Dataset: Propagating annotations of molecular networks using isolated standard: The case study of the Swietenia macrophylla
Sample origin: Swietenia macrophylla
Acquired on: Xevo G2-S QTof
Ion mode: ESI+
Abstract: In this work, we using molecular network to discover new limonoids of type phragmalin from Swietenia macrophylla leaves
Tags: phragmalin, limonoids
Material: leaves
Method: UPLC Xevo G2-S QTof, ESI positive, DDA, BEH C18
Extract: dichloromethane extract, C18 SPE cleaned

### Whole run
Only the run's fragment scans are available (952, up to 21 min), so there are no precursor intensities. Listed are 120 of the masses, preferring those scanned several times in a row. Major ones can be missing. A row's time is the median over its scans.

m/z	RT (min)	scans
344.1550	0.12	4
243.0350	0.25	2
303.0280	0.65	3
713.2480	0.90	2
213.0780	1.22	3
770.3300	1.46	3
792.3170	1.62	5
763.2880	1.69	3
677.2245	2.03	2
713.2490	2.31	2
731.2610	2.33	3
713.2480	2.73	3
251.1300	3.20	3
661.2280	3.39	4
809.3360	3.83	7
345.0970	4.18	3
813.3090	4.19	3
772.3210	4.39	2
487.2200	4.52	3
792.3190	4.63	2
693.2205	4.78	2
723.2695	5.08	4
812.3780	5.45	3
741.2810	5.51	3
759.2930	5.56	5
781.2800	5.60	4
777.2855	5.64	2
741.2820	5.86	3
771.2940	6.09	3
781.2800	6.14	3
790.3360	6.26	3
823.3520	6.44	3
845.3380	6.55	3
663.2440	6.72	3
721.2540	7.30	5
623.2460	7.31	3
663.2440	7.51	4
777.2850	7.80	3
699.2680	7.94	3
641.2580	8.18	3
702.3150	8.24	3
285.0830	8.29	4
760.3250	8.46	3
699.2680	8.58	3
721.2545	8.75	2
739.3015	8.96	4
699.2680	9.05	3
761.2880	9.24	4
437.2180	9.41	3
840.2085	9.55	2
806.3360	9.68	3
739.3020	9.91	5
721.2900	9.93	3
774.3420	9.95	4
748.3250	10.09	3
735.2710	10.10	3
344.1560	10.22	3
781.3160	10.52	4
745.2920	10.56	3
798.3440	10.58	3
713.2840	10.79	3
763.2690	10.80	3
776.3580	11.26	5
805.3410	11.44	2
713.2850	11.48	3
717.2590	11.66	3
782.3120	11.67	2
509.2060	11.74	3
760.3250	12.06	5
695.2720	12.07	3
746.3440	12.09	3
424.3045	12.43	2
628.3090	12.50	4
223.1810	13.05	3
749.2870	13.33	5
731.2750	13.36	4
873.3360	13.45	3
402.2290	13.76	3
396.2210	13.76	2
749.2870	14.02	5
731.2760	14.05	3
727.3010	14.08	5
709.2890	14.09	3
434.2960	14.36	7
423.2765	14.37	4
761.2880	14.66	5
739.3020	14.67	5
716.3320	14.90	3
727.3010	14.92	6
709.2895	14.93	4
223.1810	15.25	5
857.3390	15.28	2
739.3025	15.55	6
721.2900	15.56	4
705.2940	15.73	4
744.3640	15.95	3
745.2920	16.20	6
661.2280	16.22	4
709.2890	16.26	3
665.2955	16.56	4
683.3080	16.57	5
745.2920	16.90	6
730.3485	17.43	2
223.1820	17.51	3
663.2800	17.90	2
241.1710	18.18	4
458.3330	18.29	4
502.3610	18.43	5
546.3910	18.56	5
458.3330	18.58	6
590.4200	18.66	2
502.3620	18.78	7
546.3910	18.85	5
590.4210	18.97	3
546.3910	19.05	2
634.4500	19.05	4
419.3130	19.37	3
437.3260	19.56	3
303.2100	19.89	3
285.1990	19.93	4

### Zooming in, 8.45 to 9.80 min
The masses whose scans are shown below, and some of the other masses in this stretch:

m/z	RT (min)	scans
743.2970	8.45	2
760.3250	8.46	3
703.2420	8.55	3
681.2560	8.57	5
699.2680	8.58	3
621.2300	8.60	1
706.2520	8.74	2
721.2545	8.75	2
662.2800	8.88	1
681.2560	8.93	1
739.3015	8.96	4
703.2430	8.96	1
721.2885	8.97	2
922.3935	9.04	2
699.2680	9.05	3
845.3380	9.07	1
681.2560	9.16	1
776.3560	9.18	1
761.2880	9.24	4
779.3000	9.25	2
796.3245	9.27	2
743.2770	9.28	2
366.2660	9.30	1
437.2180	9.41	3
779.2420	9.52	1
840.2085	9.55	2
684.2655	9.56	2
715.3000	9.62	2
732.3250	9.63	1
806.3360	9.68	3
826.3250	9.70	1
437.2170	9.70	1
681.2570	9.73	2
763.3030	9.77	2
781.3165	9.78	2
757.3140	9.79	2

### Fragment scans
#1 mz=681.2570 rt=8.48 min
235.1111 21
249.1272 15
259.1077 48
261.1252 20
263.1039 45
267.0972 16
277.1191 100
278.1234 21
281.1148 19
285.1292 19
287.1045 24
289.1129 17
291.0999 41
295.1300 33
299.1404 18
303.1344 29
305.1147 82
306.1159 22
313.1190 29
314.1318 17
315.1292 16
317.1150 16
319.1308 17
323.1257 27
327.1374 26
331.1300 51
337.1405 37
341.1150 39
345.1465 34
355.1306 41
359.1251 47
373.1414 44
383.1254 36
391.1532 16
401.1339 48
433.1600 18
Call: Ion formula probably C36H41O13+. This scan alone may not settle the call.

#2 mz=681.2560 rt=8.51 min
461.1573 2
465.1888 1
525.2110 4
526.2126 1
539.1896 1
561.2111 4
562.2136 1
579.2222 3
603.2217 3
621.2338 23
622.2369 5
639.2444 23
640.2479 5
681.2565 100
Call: Ion formula probably C36H41O13+. This scan alone may not settle the call. (p = 0.86)

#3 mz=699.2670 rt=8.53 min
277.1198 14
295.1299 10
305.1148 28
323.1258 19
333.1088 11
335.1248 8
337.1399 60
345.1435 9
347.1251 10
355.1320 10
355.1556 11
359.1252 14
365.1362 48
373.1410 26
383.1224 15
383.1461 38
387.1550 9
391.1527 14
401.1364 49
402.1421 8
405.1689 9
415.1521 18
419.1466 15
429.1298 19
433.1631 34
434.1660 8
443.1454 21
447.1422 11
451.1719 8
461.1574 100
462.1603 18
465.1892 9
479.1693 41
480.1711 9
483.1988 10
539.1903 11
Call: Ion formula C36H43O14+; adduct and structure open. This scan alone may not settle the call.

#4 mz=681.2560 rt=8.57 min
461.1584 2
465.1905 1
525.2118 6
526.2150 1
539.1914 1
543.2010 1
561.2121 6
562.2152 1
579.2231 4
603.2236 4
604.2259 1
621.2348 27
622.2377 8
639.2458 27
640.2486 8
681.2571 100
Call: Ion formula probably C36H41O13+. This scan alone may not settle the call. (p = 0.83)

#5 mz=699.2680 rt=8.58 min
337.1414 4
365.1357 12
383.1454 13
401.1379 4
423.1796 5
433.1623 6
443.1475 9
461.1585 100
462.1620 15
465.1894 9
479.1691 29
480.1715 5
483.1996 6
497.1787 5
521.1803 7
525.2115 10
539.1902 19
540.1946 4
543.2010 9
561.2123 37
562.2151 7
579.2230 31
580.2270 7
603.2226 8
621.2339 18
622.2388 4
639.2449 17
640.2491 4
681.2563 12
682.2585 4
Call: Assigned product ions: 621.2339 C34H37O11+, 579.2230 C32H35O10+, 561.2123 C32H33O9+, 539.1902 C29H31O10+, 479.1691 C27H27O8+, 461.1585 C27H25O7+. [M+H]+ of C36H42O14: 2-deacetyl-12-acetoxyswietephragmin I, CC=C(C)C(=O)OC1C2(C)CC3(O)C1(O)C1OC4(C)OC15C1=CC(=O)OC(c6ccoc6)C1(C)C(OC(C)=O)CC5(O4)C3(C)C2CC(=O)OC. (p = 1.00).
Candidates for C36H42O14 [M+H]+, with the chance of each:
2-deacetyl-12-acetoxyswietephragmin I, CC=C(C)C(=O)OC1C2(C)CC3(O)C1(O)C1OC4(C)OC15C1=CC(=O)OC(c6ccoc6)C1(C)C(OC(C)=O)CC5(O4)C3(C)C2CC(=O)OC, p=1.00
not listed, p=0.00

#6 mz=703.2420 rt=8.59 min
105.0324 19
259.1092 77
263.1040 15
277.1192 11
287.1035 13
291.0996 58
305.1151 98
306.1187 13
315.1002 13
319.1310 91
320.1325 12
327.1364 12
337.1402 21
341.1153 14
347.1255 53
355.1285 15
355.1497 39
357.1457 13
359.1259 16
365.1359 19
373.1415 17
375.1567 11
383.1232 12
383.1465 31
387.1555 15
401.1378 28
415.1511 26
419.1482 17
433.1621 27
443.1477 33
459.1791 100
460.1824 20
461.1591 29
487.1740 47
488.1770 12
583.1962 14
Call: Ion formula probably C36H40NaO13+. This ion alone may not settle the call. (p = 0.87)

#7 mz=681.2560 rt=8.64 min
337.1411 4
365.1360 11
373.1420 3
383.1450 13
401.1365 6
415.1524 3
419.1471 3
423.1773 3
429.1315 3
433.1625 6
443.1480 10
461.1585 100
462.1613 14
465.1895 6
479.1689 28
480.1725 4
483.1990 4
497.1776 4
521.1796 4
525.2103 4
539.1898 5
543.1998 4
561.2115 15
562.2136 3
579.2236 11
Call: Assigned ions: 479.1689 C27H27O8+, 461.1585 C27H25O7+. Ion formula C36H41O13+; adduct and structure open. (p = 0.91)

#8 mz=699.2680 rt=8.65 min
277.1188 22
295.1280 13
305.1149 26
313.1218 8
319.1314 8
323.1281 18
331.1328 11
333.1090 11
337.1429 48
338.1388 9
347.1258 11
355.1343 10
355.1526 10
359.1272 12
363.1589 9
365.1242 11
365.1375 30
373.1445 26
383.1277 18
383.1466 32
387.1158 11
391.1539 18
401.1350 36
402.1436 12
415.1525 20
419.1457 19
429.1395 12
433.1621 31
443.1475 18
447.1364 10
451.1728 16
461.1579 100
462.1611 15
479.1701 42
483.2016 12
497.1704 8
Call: Ion formula C36H43O14+; adduct and structure open. This scan alone may not settle the call.

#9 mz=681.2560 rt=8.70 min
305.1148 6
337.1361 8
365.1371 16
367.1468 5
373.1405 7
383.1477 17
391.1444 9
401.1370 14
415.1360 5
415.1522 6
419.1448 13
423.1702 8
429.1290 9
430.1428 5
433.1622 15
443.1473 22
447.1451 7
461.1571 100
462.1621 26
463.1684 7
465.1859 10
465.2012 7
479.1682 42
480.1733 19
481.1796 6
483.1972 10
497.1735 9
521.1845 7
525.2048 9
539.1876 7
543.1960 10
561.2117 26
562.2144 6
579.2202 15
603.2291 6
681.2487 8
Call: Peaks explained: 561.2117 C32H33O9+, 447.1451 C26H23O7+, 391.1444 C13H27O13+. Ion formula C36H41O13+; adduct and structure open.

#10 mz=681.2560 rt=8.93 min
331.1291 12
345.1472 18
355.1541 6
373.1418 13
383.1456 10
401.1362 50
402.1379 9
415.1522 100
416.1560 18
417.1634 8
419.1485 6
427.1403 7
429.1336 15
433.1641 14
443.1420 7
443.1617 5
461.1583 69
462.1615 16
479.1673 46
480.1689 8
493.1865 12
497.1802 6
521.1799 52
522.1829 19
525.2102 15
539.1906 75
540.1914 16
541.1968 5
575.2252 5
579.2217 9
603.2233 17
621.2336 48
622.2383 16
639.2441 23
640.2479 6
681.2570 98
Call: Assigned ions: 639.2441 C34H39O12+, 621.2336 C34H37O11+, 603.2233 C34H35O10+, 539.1906 C29H31O10+, 521.1799 C29H29O9+, 461.1583 C27H25O7+. Ion formula C36H41O13+; adduct and structure open.

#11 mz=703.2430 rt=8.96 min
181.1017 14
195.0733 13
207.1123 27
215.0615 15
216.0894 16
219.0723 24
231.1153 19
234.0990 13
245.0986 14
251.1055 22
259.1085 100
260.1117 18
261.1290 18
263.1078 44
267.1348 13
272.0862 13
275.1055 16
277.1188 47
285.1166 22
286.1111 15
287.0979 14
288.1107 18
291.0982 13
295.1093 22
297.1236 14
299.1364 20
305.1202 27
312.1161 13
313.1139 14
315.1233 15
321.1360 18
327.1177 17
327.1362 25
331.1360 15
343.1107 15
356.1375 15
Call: Ion formula probably C36H40NaO13+. This ion alone may not settle the call.

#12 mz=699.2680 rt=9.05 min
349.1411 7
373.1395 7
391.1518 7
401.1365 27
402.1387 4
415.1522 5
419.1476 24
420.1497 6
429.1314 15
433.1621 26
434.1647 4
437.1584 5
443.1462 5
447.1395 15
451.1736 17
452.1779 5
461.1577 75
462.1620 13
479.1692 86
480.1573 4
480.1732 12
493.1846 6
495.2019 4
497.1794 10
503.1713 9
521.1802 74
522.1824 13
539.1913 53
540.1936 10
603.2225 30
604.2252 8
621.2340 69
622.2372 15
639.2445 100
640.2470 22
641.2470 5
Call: Assigned product ions: 639.2445 C34H39O12+, 521.1802 C29H29O9+, 479.1692 C27H27O8+. Ion C36H43O14+, likely [M+H]+ of C36H42O14; structure open. (p = 0.95)

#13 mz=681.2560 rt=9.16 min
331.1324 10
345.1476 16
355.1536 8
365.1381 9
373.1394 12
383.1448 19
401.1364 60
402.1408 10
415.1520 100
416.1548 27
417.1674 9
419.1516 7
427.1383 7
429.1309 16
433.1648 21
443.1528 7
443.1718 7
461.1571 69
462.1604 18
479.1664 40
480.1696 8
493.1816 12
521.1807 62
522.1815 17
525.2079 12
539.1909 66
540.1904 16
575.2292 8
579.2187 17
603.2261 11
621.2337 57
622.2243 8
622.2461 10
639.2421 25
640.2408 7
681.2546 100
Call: Assigned product ions: 621.2337 C34H37O11+, 539.1909 C29H31O10+, 521.1807 C29H29O9+. Ion formula C36H41O13+; adduct and structure open.

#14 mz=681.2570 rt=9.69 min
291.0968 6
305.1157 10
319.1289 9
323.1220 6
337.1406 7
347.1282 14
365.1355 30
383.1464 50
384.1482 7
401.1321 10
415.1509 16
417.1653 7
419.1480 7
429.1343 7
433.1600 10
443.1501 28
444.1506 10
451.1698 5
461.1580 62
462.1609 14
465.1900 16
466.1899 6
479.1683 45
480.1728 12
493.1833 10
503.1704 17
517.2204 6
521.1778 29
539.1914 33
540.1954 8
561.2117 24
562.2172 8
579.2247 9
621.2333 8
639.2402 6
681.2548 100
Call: Fragment formulas: 561.2117 C32H33O9+, 539.1914 C29H31O10+, 503.1704 C29H27O8+, 443.1501 C27H23O6+. Ion formula C36H41O13+; adduct and structure open.

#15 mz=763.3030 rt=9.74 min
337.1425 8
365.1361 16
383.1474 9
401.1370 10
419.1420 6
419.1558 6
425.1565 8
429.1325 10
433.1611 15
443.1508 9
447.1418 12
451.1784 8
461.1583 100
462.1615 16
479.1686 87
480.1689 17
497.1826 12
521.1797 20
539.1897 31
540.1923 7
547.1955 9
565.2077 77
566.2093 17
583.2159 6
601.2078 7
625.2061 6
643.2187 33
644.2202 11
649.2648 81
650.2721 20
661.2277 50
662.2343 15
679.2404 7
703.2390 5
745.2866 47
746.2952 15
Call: [M+H]+ of C41H46O14; best candidate, uncertain: CCC(C)C12OC3C4(O1)C1=CC(=O)OC(c5ccoc5)C1(C)CCC4(O2)C1(C)C(C(OC(C)=O)C(=O)OC)C2(C)CC1(O)C3(O)C2OC(=O)c1ccccc1. This scan alone may not settle the call. (p = 0.52).
Candidates for C41H46O14 [M+H]+, with the chance of each:
CCC(C)C12OC3C4(O1)C1=CC(=O)OC(c5ccoc5)C1(C)CCC4(O2)C1(C)C(C(OC(C)=O)C(=O)OC)C2(C)CC1(O)C3(O)C2OC(=O)c1ccccc1, p=0.52
CCC(C)C12OC3C4(O1)C1=CC(=O)OC(c5ccoc5)C1(C)C(OC(C)=O)CC4(O2)C1(C)C(CC(=O)OC)C2(C)CC1(O)C3(O)C2OC(=O)c1ccccc1, p=0.20
not listed, p=0.28

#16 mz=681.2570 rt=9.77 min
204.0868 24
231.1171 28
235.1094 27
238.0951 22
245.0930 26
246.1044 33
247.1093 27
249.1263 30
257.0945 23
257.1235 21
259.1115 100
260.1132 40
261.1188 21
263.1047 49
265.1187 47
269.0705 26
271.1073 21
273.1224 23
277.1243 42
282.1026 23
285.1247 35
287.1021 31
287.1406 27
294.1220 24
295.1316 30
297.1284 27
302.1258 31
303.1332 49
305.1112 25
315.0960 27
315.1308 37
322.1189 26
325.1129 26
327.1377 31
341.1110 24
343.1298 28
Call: Ion formula probably C36H41O13+. This scan alone may not settle the call.

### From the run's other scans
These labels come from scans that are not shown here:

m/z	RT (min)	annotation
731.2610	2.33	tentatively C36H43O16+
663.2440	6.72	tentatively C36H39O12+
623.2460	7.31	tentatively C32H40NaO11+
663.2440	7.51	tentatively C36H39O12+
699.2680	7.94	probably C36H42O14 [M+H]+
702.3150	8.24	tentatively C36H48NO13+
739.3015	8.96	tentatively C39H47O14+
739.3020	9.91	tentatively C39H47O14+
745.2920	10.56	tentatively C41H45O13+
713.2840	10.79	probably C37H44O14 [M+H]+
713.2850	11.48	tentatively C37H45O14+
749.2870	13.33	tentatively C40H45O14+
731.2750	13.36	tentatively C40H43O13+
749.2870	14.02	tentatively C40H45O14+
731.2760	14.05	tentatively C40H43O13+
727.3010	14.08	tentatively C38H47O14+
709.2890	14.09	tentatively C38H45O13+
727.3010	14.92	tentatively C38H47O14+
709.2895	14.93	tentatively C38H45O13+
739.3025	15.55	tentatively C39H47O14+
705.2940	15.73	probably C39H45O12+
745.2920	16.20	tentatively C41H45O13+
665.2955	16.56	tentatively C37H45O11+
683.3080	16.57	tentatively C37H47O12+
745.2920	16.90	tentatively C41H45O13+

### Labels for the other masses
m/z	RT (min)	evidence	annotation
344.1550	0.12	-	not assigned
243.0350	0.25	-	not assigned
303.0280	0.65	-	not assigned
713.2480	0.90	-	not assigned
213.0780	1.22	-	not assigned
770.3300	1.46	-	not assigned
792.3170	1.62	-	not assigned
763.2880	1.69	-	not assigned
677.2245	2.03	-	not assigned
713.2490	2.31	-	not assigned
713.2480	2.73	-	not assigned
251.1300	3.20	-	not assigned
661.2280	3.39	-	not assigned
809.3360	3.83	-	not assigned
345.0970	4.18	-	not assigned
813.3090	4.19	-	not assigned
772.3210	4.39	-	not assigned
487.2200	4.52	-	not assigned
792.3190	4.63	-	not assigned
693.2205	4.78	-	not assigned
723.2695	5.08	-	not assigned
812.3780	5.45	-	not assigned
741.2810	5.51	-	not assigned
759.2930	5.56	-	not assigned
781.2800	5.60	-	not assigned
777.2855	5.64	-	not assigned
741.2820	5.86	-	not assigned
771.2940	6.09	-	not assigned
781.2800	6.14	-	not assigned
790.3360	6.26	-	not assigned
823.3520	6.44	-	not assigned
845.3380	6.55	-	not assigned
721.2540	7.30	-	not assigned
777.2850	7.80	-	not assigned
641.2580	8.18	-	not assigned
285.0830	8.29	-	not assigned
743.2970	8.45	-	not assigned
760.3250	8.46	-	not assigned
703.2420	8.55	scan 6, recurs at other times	tentatively C36H40NaO13+ (perhaps background, or a peak's tail)
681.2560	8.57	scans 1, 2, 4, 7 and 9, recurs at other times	tentatively C36H41O13+ (perhaps background, or a peak's tail)
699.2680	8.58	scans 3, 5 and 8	2-deacetyl-12-acetoxyswietephragmin I, C36H42O14 [M+H]+
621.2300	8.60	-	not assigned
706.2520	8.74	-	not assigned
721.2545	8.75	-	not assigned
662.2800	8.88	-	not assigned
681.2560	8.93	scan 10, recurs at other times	probably C36H41O13+ (perhaps background, or a peak's tail)
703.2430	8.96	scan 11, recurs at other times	tentatively C36H40NaO13+ (perhaps background, or a peak's tail)
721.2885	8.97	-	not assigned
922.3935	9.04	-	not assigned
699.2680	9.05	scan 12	probably C36H42O14 [M+H]+
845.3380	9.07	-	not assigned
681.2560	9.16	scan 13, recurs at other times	probably C36H41O13+ (perhaps background, or a peak's tail)
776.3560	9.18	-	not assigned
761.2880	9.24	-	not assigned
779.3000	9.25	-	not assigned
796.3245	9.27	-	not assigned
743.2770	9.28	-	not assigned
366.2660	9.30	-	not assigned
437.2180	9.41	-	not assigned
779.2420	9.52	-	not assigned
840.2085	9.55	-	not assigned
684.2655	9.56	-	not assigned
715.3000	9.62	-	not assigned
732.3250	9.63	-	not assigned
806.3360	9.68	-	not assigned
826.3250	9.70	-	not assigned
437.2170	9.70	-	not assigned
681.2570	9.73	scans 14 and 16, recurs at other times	probably C36H41O13+ (perhaps background, or a peak's tail)
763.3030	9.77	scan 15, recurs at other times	tentatively CCC(C)C12OC3C4(O1)C1=CC(=O)OC(c5ccoc5)C1(C)CCC4(O2)C1(C)C(C(OC(C)=O)C(=O)OC)C2(C)CC1(O)C3(O)C2OC(=O)c1ccccc1, C41H46O14 [M+H]+ (perhaps background, or a peak's tail)
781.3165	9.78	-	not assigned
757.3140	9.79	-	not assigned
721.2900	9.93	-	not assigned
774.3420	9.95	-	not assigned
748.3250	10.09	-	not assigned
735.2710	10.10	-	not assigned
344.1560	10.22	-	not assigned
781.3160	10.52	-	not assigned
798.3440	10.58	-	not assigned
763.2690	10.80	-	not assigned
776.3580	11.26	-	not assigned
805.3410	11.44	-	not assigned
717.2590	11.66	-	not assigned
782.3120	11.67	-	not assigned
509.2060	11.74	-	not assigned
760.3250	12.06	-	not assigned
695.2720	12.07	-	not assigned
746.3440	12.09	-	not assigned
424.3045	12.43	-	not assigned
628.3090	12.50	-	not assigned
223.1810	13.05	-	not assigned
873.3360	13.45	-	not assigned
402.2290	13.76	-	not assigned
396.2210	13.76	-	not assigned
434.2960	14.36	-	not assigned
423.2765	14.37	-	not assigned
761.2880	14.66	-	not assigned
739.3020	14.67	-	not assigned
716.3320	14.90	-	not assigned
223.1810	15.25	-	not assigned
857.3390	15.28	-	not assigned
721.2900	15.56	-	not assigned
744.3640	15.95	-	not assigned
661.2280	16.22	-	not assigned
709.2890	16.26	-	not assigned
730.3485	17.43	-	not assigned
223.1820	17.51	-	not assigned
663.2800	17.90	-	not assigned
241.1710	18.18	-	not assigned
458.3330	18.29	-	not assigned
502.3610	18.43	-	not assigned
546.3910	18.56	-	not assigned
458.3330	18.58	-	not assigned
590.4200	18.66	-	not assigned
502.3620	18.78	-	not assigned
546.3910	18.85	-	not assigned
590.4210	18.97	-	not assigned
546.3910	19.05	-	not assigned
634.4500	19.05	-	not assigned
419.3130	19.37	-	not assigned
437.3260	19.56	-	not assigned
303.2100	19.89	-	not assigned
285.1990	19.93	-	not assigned